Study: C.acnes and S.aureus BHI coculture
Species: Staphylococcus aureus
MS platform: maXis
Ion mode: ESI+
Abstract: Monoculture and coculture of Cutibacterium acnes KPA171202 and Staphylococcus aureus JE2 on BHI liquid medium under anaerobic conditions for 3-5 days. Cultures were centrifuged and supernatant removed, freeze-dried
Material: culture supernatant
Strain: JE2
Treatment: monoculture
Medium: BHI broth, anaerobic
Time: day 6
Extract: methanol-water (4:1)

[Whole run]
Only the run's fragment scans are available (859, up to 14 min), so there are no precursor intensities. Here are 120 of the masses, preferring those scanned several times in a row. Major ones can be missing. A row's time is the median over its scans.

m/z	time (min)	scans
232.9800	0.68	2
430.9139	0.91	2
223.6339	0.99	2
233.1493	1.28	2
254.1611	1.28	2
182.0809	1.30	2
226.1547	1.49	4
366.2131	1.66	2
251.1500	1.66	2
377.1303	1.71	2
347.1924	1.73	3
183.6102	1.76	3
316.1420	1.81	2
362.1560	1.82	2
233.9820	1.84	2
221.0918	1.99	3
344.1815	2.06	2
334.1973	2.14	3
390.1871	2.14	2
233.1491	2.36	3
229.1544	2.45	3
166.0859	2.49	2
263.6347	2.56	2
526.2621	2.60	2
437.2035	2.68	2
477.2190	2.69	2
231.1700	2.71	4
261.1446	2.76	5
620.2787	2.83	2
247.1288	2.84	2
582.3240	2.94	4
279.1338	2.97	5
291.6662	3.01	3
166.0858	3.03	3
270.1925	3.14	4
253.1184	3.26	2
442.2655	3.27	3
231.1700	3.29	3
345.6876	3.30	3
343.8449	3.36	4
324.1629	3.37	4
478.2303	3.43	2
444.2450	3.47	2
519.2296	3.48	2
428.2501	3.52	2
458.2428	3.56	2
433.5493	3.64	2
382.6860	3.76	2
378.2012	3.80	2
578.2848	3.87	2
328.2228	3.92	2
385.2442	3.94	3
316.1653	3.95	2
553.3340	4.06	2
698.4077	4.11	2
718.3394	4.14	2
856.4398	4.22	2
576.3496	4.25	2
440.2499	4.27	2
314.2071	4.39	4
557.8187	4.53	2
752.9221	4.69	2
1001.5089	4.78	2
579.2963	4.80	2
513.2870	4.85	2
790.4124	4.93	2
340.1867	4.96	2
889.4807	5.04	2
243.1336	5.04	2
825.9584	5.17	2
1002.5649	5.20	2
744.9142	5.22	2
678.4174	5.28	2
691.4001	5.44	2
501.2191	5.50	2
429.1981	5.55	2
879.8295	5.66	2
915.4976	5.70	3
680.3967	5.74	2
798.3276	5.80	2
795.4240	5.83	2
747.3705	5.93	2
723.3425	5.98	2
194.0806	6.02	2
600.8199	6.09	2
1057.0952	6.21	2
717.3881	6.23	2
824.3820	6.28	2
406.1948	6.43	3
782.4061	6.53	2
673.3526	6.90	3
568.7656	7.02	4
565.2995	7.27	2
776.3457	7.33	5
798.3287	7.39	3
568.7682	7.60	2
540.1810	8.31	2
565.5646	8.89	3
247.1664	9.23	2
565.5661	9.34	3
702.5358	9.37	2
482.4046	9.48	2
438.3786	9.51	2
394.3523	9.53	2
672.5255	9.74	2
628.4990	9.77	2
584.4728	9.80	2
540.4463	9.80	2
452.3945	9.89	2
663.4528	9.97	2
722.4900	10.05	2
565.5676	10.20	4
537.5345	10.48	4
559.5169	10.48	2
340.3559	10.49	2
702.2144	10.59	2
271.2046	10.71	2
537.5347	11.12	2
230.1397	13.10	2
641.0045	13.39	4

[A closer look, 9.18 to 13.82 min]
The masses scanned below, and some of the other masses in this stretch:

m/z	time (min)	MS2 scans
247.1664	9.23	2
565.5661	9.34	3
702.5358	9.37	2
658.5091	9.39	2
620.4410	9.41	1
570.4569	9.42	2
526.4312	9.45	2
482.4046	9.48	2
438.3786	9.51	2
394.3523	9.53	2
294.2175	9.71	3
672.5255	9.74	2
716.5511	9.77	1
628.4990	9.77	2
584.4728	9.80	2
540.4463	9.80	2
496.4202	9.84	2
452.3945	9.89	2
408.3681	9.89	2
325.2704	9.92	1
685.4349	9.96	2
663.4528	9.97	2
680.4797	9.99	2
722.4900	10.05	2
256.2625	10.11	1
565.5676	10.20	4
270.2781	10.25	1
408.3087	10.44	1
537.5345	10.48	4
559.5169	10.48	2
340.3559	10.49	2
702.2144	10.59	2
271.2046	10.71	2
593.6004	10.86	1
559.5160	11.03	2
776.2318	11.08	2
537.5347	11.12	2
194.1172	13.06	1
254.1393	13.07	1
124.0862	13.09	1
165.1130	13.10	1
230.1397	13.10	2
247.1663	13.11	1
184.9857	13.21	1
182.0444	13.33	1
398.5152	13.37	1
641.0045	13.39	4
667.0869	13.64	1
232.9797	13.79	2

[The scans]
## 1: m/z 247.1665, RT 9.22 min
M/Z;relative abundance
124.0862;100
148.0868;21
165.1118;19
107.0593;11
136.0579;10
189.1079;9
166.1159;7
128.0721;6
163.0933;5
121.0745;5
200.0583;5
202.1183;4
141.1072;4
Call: Ion formula probably C12H19N6+. A better scan would help confirm this. Confidence 0.90.
Fragment ions:
  165.1118 = C8H13N4+ (loss of C4H6N2)
  148.0868 = C8H10N3+ (loss of C4H9N3)
  124.0862 = C6H10N3+
  121.0745 = C7H9N2+
  107.0593 = C6H7N2+

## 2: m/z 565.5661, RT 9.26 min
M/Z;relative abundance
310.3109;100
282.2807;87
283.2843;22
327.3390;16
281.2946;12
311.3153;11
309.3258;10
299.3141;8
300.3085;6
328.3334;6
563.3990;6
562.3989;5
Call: Composition C36H73N2O2+; not identified further. A better scan would help confirm this.

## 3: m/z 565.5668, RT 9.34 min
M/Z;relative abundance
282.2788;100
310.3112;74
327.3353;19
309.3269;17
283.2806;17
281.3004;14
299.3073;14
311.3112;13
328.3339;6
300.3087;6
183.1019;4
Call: Composition C36H73N2O2+; not identified further. A better scan would help confirm this.

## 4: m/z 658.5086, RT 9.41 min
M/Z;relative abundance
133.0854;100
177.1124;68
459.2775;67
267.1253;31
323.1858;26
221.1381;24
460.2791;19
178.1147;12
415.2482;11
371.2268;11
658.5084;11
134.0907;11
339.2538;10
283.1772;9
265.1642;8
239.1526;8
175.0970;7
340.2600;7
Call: Ion formula probably C33H72NO11+. This spectrum alone may not be enough to confirm it. Confidence 0.70.
Fragment ions:
  658.5084 = precursor
  459.2775 = C20H43O11+
  371.2268 = C16H35O9+
  339.2538 = C23H33NO+•
  265.1642 = C12H25O6+
  221.1381 = C10H21O5+
  133.0854 = C6H13O3+

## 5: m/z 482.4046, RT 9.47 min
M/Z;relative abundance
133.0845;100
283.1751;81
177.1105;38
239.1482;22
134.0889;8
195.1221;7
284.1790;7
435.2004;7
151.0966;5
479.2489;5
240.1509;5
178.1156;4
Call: C25H56NO7+; most likely C25H52O7 as [M+NH4]+. No structure assigned. Confidence 0.88.
Fragment ions:
  283.1751 = C12H27O7+
  239.1482 = C10H23O6+
  195.1221 = C8H19O5+
  151.0966 = C6H15O4+
Structure candidates for C25H52O7 [M+NH4]+, most likely first:
  CCCCCCCCCCCCCOCCOCCOCCOCCOCCOCCO: 24%
  CCCCCCCCCCCC(C)OCCOCCOCCOCCOCCOCCO (in silico): 8%
  other: 68%

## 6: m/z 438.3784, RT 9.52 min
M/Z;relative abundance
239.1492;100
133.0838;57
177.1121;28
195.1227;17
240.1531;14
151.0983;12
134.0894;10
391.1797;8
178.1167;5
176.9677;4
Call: Ion formula probably C23H52NO6+. This spectrum alone may not be enough to confirm it.

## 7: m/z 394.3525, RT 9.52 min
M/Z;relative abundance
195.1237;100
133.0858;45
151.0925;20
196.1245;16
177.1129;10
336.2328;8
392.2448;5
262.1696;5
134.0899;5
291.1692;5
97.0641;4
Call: Ion formula probably C21H48NO5+. This spectrum alone may not be enough to confirm it.

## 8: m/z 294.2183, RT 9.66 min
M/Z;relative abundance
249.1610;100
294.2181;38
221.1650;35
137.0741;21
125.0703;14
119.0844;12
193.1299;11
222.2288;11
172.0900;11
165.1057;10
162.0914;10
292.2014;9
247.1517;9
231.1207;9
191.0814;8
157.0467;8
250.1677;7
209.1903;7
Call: Ion formula probably C16H28N3O2+. A better scan would help confirm this.

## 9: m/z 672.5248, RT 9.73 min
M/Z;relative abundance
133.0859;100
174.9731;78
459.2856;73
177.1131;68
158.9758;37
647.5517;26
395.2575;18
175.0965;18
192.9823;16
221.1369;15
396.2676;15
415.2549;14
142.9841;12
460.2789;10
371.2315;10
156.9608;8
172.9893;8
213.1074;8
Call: Ion formula probably C34H74NO11+. Confidence 0.63.
Fragment ions:
  221.1369 = C10H21O5+
  177.1131 = C11H15NO+•
  175.0965 = C8H15O4+
  133.0859 = C6H13O3+

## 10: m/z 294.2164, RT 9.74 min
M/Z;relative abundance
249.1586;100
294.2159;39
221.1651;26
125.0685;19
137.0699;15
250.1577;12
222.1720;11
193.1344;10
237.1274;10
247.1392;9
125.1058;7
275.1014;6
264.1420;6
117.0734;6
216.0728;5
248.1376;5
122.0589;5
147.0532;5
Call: C16H28N3O2+; most likely C16H27N3O2 as [M+H]+. No structure assigned. A better scan would help confirm this. Confidence 0.75.
Fragment ions:
  294.2159 = precursor
  249.1586 = C14H21N2O2+ (loss of C2H7N)
  222.1720 = C13H22N2O+•
  137.0699 = C7H9N2O+
  125.1058 = C7H13N2+
  122.0589 = C7H8NO+

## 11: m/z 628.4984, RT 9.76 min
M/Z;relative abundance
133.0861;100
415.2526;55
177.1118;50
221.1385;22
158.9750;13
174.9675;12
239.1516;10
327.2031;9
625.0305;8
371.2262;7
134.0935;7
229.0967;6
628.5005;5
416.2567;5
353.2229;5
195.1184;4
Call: C32H70NO10+; most likely C32H66O10 as [M+NH4]+. No structure assigned. Confidence 0.75.
Fragment ions:
  628.5005 = precursor
  415.2526 = C18H39O10+
  371.2262 = C16H35O9+
  239.1516 = C13H21NO3+•
  177.1118 = C8H17O4+
  133.0861 = C6H13O3+
Structure candidates for C32H66O10 [M+NH4]+, most likely first:
  CCCCCCCCCCCCCCOCCOCCOCCOCCOCCOCCOCCOCCOCCO: 51%
  other: 49%

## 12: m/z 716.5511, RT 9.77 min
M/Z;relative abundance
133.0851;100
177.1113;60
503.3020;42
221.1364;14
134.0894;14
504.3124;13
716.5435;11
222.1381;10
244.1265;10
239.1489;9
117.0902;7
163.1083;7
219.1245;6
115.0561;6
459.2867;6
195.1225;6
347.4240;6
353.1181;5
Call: Ion formula probably C36H78NO12+. Confidence 0.55.
Fragment ions:
  716.5435 = precursor
  503.3020 = C22H47O12+
  239.1489 = C10H23O6+
  221.1364 = C10H21O5+
  195.1225 = C8H19O5+
  177.1113 = C8H17O4+
  133.0851 = C6H13O3+
  117.0902 = C6H13O2+
Structure candidates for C36H74O12 [M+NH4]+, most likely first:
  CCCCCCCCCCCCCCOCCOCCOCCOCCOCCOCCOCCOCCOCCOCCOCCO: 23%
  other: 77%

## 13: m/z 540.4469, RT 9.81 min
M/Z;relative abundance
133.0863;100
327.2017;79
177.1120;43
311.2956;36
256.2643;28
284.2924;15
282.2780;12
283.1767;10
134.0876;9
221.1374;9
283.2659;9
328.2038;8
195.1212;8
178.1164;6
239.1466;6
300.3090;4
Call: Ion formula probably C28H62NO8+. A better scan would help confirm this. Confidence 0.73.
Fragment ions:
  284.2924 = C18H38NO+
  282.2780 = C18H36NO+
  195.1212 = C8H19O5+
Structure candidates for C28H58O8 [M+NH4]+, most likely first:
  CCCCCCCCCCCCCCOCCOCCOCCOCCOCCOCCOCCO: 28%
  other: 72%

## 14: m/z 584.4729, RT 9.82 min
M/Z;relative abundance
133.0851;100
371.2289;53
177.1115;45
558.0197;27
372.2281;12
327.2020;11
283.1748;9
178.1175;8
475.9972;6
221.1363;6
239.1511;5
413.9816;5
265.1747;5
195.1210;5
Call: [M+NH4]+ of C30H62O9; a weak lead is CCCCCCCCCCCCCCOCCOCCOCCOCCOCCOCCOCCOCCO or something close to it. A better scan would help confirm this. Confidence 0.62.
Fragment ions:
  283.1748 = C12H27O7+
  221.1363 = C10H21O5+
  195.1210 = C8H19O5+
  177.1115 = C8H17O4+
  133.0851 = C6H13O3+

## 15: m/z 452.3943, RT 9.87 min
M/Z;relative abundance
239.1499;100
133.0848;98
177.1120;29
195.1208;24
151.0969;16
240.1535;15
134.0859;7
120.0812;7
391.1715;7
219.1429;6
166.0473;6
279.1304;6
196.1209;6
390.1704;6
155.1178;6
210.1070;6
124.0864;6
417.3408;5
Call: By mass alone: 155.1178 C8H15N2O+, 124.0864 C6H10N3+.

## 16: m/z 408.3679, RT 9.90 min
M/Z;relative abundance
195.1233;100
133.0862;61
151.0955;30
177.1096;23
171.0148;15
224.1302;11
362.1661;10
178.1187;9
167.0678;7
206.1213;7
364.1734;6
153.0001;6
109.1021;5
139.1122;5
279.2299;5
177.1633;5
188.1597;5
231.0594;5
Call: Ion formula probably C22H50NO5+. This spectrum alone may not be enough to confirm it.

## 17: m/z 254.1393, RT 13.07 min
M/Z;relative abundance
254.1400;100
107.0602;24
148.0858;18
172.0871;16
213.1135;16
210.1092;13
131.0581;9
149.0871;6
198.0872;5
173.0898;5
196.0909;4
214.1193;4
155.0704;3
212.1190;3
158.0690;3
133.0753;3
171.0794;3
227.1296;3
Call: Composition C14H16N5+; not identified further. A better scan would help confirm this.

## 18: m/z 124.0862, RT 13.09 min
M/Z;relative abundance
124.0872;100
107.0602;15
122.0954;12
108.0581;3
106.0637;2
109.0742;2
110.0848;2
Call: C6H10N3+; most likely C6H9N3 as [M+H]+. No structure assigned.

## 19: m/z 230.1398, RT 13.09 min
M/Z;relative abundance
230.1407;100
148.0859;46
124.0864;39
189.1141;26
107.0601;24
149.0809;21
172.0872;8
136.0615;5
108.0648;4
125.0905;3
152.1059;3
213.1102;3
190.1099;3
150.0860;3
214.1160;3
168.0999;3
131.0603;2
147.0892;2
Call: By mass alone: 148.0859 C8H10N3+, 124.0864 C6H10N3+, 107.0601 C6H7N2+.

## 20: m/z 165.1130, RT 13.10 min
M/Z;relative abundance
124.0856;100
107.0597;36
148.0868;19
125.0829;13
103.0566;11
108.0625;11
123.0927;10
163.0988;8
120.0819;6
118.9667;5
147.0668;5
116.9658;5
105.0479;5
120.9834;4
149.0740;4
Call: Composition C8H13N4+; not identified further. A better scan would help confirm this. Confidence 0.98.
Fragment ions:
  148.0868 = C8H10N3+ (loss of NH3)
  124.0856 = C6H10N3+ (loss of C2H3N)
  107.0597 = C6H7N2+ (loss of C2H6N2)

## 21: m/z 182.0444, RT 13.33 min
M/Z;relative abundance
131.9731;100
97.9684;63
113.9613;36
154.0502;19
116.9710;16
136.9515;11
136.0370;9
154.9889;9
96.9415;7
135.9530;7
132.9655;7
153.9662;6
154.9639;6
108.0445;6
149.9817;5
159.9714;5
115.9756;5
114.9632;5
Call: Composition C8H8NO4+; not identified further. A better scan would help confirm this. Much of the strong signal is not assigned to this ion.

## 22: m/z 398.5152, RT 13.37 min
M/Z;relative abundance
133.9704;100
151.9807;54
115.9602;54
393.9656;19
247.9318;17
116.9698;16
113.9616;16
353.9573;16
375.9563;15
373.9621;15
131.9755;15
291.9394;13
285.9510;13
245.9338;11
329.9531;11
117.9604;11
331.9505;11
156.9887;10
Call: Likely inorganic or metal-containing ion. Confidence 0.80.

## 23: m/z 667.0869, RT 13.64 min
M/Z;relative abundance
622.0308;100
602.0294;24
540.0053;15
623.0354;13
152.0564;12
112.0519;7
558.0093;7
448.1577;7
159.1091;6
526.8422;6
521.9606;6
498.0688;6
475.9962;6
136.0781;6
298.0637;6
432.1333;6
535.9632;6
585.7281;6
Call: Unknown.

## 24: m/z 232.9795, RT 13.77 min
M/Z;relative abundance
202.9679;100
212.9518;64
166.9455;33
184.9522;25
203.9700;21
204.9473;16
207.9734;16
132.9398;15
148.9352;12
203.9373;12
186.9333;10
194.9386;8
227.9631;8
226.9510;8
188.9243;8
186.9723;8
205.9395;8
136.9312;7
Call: Likely inorganic or metal-containing ion. Confidence 0.80.

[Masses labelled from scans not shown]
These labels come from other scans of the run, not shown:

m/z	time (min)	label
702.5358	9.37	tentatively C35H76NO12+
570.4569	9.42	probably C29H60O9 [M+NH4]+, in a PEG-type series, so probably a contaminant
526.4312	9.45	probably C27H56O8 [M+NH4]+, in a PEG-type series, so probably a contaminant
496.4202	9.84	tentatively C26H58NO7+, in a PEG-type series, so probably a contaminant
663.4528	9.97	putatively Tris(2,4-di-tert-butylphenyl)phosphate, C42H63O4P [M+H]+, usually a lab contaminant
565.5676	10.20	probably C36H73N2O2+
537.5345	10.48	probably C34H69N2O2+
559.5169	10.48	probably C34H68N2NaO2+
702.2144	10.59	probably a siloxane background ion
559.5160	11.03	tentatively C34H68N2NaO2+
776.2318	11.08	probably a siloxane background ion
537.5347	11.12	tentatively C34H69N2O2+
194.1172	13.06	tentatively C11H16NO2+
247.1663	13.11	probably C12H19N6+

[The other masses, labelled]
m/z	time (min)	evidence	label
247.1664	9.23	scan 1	tentatively C12H19N6+
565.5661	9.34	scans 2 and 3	probably C36H73N2O2+
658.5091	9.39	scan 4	tentatively C33H72NO11+
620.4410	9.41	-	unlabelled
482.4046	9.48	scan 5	probably C25H52O7 [M+NH4]+, in a PEG-type series, so probably a contaminant
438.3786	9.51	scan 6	tentatively C23H52NO6+, in a PEG-type series, so probably a contaminant
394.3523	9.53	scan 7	tentatively C21H48NO5+, in a PEG-type series, so probably a contaminant
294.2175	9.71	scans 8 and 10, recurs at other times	probably C16H27N3O2 [M+H]+ (perhaps background, or a peak's tail)
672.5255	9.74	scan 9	tentatively C34H74NO11+, in a PEG-type series, so probably a contaminant
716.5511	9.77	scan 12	tentatively C36H78NO12+, in a PEG-type series, so probably a contaminant
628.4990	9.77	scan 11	probably C32H66O10 [M+NH4]+, in a PEG-type series, so probably a contaminant
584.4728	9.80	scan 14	tentatively CCCCCCCCCCCCCCOCCOCCOCCOCCOCCOCCOCCOCCO or an isomer, C30H62O9 [M+NH4]+, usually a lab contaminant
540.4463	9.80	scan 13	tentatively C28H62NO8+, in a PEG-type series, so probably a contaminant
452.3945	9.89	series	likely a PEG-type polymer or detergent, in a series with steps of C2H4O
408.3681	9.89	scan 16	tentatively C22H50NO5+, in a PEG-type series, so probably a contaminant
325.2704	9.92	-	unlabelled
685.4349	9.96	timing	probably [M+Na]+ of the molecule that gives 663.4528 (putatively Tris(2,4-di-tert-butylphenyl)phosphate), usually a lab contaminant
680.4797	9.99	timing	probably [M+NH4]+ of the molecule that gives 663.4528 (putatively Tris(2,4-di-tert-butylphenyl)phosphate), usually a lab contaminant
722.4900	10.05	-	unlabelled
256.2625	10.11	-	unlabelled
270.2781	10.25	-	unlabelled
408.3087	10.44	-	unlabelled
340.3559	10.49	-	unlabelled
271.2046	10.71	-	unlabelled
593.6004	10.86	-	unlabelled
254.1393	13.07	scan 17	probably C14H16N5+
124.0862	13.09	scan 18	probably C6H9N3 [M+H]+
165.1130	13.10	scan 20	probably C8H13N4+
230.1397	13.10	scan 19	unlabelled
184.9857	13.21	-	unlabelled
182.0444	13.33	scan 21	probably C8H8NO4+ (the spectrum may be mixed)
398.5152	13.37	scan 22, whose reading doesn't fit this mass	unlabelled
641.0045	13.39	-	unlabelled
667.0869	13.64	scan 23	unlabelled
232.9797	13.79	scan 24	probably an inorganic or metal-containing ion

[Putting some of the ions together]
- At 9.97 min, 3 masses probably come from one molecule, putatively Tris(2,4-di-tert-butylphenyl)phosphate (C42H63O4P), usually a lab contaminant: 663.4528 [M+H]+, 685.4349 [M+Na]+ and 680.4797 [M+NH4]+.